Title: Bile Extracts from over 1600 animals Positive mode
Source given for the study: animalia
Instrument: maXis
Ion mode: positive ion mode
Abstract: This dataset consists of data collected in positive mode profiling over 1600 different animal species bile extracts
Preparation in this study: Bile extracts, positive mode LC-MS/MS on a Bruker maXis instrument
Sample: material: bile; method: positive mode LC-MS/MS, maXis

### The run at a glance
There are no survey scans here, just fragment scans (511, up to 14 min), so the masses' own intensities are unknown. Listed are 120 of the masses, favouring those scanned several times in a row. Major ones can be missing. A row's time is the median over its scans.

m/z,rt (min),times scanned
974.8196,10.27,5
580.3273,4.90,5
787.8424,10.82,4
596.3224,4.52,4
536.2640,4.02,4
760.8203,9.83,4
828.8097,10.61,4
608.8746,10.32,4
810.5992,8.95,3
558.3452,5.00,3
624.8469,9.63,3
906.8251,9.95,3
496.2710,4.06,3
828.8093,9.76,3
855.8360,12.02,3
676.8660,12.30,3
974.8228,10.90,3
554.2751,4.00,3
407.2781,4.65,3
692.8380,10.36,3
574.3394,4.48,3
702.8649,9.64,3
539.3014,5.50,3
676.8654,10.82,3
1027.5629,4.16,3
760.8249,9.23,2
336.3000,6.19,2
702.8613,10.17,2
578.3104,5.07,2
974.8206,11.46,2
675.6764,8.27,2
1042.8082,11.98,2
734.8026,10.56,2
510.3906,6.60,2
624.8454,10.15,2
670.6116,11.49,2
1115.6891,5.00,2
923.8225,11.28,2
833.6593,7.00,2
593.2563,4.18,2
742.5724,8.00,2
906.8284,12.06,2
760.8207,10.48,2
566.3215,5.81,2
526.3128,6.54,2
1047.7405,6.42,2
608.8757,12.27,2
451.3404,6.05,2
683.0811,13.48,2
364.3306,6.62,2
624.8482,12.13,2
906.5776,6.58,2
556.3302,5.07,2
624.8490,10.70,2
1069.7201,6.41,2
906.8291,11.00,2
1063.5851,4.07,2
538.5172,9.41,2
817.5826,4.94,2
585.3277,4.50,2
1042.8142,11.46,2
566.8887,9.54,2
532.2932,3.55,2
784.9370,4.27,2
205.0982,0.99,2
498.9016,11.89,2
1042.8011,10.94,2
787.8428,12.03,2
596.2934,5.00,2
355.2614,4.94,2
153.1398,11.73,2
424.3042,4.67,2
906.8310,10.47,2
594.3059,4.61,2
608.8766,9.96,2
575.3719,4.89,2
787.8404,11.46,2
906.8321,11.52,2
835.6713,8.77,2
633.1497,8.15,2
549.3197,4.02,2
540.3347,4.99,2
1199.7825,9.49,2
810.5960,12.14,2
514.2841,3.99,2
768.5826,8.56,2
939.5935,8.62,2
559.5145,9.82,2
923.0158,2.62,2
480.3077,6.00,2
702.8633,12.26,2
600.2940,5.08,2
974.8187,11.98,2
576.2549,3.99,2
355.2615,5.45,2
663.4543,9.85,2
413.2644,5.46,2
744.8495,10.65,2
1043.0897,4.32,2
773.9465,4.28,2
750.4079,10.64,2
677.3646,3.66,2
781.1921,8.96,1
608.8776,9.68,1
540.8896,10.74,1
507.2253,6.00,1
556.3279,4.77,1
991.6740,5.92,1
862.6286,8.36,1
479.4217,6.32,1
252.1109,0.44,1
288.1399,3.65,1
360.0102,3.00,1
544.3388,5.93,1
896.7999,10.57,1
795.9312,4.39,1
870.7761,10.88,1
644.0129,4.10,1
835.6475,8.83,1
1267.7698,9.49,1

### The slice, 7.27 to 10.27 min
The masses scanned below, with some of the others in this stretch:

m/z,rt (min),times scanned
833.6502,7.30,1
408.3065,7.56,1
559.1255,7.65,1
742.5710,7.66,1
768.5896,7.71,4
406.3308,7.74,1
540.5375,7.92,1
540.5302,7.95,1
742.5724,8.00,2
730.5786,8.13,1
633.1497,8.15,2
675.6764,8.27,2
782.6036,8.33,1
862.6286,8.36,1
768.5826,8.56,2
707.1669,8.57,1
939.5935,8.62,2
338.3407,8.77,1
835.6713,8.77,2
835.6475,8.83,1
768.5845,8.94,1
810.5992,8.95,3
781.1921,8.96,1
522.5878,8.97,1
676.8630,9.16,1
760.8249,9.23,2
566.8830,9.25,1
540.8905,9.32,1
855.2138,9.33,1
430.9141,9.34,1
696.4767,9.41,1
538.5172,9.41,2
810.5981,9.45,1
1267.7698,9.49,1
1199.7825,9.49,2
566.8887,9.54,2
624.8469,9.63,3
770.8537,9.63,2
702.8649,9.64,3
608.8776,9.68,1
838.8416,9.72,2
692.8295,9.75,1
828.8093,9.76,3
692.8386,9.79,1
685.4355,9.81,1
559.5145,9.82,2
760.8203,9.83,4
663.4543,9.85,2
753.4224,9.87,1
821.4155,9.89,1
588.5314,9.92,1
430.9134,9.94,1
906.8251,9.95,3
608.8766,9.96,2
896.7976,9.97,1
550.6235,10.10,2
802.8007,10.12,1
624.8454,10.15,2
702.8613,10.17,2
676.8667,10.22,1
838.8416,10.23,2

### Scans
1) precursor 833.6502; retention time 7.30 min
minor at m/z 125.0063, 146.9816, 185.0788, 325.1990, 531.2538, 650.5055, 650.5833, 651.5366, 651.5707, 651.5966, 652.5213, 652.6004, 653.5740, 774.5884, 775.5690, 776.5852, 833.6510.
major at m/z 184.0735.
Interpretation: Composition C47H91N2NaO6P+; not identified further. Confidence 0.93.
Peak assignments:
775.5690: C43H81N2NaO6P+ (loss of C4H10)
833.6510: C47H91N2NaO6P+ (precursor)

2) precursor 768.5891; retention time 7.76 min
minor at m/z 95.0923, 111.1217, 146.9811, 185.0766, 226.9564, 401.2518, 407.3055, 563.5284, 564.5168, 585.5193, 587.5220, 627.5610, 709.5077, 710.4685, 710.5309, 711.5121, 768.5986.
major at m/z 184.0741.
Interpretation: Likely formula C44H82NO7P ([M+H]+, ion C44H83NO7P+). Confidence 0.75. Likely class: Glycerophospholipids. This scan alone may not settle the call.
Peak assignments:
184.0741: C5H15NO4P+
768.5986: C44H83NO7P+ (precursor)

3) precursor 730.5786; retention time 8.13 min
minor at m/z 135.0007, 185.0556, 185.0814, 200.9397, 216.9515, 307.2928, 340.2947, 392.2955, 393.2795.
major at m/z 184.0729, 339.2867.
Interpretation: Ion formula probably C41H81NO7P+.
Peak assignments:
184.0729: C5H15NO4P+
185.0814: C9H13O4+

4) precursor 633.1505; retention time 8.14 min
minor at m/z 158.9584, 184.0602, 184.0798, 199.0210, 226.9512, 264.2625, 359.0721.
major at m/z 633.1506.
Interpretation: Likely siloxane background ion. This scan alone may not settle the call. Confidence 0.93.

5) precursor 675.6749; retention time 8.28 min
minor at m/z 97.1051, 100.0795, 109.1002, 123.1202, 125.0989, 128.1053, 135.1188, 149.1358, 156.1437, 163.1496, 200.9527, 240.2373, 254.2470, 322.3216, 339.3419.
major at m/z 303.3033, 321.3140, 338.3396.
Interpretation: Ion formula probably C44H87N2O2+. This ion alone may not settle the call.

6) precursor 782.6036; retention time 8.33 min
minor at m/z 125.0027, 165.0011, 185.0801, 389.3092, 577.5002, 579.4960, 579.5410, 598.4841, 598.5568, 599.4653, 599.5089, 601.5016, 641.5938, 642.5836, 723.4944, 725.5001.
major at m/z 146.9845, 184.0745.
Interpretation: Likely formula C45H84NO7P ([M+H]+, ion C45H85NO7P+). Confidence 0.91. Likely class: Glycerophospholipids.
Peak assignments:
146.9845: C4H4O4P+
184.0745: C5H15NO4P+
641.5938: C43H77O3+
642.5836: C42H76NO3+

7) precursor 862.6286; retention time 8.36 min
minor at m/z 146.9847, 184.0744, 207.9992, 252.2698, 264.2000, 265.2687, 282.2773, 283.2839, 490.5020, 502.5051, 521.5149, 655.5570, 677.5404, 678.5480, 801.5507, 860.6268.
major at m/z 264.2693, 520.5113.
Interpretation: Tentatively the lipid Hex2Cer 34:1;O2 (C46H87NO13, [M+H]+). Confidence 0.67.
Peak assignments:
252.2698: C17H34N+
264.2693: C18H34N+
490.5020: C33H64NO+
520.5113: C34H66NO2+
655.5570: C39H75O7+

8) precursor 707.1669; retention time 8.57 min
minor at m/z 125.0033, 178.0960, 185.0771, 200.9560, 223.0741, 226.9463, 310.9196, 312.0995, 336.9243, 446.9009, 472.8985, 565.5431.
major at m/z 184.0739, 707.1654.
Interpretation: Likely siloxane background ion. This scan alone may not settle the call. Confidence 0.93.

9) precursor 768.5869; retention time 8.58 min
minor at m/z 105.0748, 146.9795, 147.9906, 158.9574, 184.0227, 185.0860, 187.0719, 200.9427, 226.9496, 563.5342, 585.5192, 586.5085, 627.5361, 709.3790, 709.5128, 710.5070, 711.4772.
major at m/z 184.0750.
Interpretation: Probably PC O-36:4, C44H82NO7P, as [M+H]+. Confidence 0.76.

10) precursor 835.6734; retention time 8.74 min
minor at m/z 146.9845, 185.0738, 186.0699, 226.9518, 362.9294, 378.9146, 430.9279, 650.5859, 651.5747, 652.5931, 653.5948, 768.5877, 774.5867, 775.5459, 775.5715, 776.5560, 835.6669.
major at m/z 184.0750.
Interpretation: Ion formula probably C49H92N2O6P+. This scan alone may not settle the call. Confidence 0.65.
Peak assignments:
146.9845: C4H4O4P+
835.6669: C49H92N2O6P+ (precursor)

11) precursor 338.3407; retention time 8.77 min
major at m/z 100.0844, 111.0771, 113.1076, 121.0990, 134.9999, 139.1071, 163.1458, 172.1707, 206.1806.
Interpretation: Ion formula probably C22H44NO+. This scan alone may not settle the call. Some main peaks are unassigned, so the spectrum may be mixed.

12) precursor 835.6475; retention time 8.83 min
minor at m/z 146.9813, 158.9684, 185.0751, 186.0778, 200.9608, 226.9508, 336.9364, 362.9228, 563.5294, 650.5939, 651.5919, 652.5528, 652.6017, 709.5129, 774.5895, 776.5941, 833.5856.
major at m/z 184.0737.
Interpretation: Tentatively the lipid PS O-39:1 (C45H88NO9P, [M+NH4]+). Confidence 0.56.
Peak assignments:
158.9684: CH4O7P+
184.0737: C5H15NO4P+
650.5939: C44H76NO2+
652.5528: C39H74NO6+

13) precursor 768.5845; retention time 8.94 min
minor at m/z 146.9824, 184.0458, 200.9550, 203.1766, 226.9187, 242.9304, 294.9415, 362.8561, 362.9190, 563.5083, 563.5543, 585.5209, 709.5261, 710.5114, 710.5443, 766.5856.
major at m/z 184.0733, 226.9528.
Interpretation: Ion formula probably C44H83NO7P+.

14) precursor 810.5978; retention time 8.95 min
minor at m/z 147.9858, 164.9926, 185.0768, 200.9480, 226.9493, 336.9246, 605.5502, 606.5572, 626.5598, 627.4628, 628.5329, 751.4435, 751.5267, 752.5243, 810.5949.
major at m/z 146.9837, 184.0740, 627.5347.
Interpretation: Probably PC 38:4, C46H84NO8P, as [M+H]+. This scan alone may not settle the call. Confidence 0.85.
Peak assignments:
146.9837: C4H4O4P+
184.0740: C5H15NO4P+
605.5502: C39H73O4+
606.5572: C35H77NO4P+
627.5347: C41H71O4+
628.5329: C40H70NO4+
751.5267: C43H76O8P+ (loss of C3H9N)
752.5243: C42H75NO8P+ (loss of C4H10)
810.5949: C46H85NO8P+ (precursor)

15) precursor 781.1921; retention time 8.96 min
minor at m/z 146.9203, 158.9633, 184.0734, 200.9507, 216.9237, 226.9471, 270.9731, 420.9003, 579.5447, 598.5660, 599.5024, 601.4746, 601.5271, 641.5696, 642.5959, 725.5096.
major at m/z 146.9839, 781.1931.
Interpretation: Likely siloxane background ion. This scan alone may not settle the call. Confidence 0.93.

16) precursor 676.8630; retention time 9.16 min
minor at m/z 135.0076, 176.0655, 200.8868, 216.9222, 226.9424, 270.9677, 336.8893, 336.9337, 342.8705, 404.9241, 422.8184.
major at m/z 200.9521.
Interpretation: Likely inorganic or metal-containing ion. Confidence 0.80.

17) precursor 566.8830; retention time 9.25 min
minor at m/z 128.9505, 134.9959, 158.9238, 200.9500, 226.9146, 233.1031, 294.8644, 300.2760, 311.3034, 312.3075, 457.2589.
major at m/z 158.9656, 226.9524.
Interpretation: Likely salt cluster ion: C8H8O16Na9+. Confidence 0.57.

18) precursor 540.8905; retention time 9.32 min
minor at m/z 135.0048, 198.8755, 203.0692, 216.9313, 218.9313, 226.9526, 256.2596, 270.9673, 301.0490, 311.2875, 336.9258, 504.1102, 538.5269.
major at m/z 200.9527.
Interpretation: Likely inorganic or metal-containing ion. Confidence 0.80.

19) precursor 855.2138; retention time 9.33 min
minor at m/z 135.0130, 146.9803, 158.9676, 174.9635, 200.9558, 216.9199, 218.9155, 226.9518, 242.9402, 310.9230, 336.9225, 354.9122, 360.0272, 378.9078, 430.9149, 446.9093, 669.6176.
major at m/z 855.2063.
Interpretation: Ion formula probably C42H40NaO18+. This scan alone may not settle the call.

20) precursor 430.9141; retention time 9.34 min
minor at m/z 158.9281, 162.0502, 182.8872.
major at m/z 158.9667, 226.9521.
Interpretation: Likely salt cluster ion. This scan alone may not settle the call. Confidence 0.77.

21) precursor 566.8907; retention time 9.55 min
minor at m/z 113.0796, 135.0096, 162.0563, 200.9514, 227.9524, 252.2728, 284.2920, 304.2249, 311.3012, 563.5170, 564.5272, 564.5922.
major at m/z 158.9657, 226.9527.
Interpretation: Likely salt cluster ion. Confidence 0.80.

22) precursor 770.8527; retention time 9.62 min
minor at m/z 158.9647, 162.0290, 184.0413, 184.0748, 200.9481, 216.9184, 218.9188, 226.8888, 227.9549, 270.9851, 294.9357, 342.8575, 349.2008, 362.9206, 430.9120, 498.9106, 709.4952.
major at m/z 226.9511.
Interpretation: Likely salt cluster ion. This scan alone may not settle the call. Confidence 0.88.

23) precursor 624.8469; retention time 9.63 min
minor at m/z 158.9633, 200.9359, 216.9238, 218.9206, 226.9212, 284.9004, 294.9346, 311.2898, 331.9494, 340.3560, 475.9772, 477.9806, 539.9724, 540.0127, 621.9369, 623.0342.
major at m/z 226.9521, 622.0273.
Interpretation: Likely inorganic or metal-containing ion. This scan alone may not settle the call. Confidence 0.69.

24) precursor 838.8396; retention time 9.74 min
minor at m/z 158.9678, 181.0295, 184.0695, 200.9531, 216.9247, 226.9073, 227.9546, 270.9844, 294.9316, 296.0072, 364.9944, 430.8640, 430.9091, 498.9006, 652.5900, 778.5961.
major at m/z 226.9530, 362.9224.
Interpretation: Likely salt cluster ion. Confidence 0.89.

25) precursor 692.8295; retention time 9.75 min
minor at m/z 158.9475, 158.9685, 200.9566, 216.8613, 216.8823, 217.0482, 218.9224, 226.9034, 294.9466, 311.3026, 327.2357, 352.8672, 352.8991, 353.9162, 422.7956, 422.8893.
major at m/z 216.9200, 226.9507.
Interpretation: Likely inorganic or metal-containing ion. Confidence 0.80.

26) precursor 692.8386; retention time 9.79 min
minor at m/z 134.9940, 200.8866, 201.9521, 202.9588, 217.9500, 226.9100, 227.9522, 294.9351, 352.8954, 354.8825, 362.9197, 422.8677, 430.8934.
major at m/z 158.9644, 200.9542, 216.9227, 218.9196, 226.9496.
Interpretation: Likely inorganic or metal-containing ion. Confidence 0.80.

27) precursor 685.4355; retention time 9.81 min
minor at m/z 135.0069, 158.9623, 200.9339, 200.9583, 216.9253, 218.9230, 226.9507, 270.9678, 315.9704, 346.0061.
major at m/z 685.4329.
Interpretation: Composition C42H63NaO4P+; not identified further. This ion alone may not settle the call.

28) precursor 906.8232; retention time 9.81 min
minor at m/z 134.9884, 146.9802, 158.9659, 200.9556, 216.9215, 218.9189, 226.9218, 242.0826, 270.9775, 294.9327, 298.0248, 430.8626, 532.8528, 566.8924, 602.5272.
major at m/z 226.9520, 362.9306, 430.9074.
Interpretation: Likely salt cluster ion. This scan alone may not settle the call. Confidence 0.88.

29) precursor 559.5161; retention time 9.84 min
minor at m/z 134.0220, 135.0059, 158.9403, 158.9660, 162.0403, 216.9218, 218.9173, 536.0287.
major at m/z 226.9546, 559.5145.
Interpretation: Likely inorganic or metal-containing ion. Confidence 0.80.

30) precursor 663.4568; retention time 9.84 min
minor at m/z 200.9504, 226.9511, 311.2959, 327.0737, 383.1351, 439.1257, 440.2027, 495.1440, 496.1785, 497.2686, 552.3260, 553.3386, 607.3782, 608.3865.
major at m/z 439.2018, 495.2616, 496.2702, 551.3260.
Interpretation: Composition C42H64O4P+; not identified further. This scan alone may not settle the call.

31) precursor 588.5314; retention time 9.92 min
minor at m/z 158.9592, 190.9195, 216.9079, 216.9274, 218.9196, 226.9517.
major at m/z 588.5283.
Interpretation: Likely inorganic or metal-containing ion. Confidence 0.80.

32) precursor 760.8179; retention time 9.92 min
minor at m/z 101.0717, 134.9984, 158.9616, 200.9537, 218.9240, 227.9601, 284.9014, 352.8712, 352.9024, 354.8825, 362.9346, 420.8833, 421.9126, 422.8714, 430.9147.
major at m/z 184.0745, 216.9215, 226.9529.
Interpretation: Likely salt cluster ion: C10H10O20ClNa12+. Confidence 0.61.

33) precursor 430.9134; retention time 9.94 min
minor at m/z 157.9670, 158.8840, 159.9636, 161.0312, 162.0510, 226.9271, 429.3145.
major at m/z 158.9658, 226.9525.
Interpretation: Likely salt cluster ion. Confidence 0.80.

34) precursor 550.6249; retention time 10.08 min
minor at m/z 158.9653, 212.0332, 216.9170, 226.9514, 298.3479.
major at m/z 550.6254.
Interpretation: Likely inorganic or metal-containing ion. Confidence 0.80.

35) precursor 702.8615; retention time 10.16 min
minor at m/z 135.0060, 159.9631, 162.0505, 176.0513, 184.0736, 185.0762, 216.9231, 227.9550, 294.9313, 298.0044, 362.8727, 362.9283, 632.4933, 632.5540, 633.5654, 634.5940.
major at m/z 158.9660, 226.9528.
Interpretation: Likely salt cluster ion. This scan alone may not settle the call. Confidence 0.73.

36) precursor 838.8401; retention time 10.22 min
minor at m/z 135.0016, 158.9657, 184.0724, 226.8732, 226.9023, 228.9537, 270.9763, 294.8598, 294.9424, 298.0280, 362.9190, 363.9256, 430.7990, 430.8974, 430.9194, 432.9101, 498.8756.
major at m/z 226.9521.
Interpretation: Likely salt cluster ion. This scan alone may not settle the call. Confidence 0.88.

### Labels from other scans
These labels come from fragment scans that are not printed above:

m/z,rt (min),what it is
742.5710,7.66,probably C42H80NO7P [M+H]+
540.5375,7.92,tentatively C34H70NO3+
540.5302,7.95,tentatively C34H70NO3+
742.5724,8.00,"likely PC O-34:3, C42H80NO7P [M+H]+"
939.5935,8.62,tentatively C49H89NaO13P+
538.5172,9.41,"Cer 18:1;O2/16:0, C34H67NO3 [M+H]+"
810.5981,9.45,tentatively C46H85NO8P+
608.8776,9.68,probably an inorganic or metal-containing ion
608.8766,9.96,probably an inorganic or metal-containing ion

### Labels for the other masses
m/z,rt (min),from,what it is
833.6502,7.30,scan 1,C47H91N2NaO6P+
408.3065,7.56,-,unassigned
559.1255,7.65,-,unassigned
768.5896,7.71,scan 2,probably C44H82NO7P [M+H]+
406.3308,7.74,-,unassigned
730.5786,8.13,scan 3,tentatively C41H81NO7P+
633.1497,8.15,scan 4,probably a siloxane background ion
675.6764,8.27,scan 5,tentatively C44H87N2O2+
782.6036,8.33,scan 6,probably C45H84NO7P [M+H]+
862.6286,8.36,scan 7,"tentatively Hex2Cer 34:1;O2, C46H87NO13 [M+H]+"
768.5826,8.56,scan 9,"likely PC O-36:4, C44H82NO7P [M+H]+"
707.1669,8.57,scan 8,probably a siloxane background ion
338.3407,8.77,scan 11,tentatively C22H44NO+ (the spectrum may be mixed)
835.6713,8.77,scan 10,tentatively C49H92N2O6P+
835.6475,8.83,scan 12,"tentatively PS O-39:1, C45H88NO9P [M+NH4]+"
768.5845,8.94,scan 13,tentatively C44H83NO7P+
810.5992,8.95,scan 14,"likely PC 38:4, C46H84NO8P [M+H]+"
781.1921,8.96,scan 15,probably a siloxane background ion
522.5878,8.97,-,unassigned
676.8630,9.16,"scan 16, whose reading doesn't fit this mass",unassigned
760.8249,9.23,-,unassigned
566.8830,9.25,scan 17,probably a salt cluster ion
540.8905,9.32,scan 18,probably an inorganic or metal-containing ion
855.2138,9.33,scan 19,tentatively C42H40NaO18+
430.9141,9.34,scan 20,probably a salt cluster ion
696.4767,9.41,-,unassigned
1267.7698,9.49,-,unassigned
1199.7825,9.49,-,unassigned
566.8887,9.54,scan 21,probably a salt cluster ion
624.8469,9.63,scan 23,probably an inorganic or metal-containing ion
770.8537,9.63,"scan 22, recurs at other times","probably a salt cluster ion (perhaps background, or a peak's tail)"
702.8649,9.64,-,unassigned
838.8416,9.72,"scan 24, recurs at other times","probably a salt cluster ion (perhaps background, or a peak's tail)"
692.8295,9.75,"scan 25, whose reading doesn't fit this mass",unassigned
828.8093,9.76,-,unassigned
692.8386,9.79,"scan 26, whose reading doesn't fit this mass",unassigned
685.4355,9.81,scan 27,probably C42H63NaO4P+
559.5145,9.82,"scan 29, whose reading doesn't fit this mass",unassigned
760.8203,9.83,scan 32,probably a salt cluster ion
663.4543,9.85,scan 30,probably C42H64O4P+
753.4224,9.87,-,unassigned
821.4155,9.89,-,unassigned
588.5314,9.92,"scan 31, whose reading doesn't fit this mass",unassigned
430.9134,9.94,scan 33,probably a salt cluster ion
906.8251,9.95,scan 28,probably a salt cluster ion
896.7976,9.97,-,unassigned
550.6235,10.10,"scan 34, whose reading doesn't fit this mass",unassigned
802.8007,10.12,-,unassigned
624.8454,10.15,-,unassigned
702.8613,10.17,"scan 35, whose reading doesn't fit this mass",unassigned
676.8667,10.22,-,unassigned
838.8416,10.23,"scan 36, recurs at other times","probably a salt cluster ion (perhaps background, or a peak's tail)"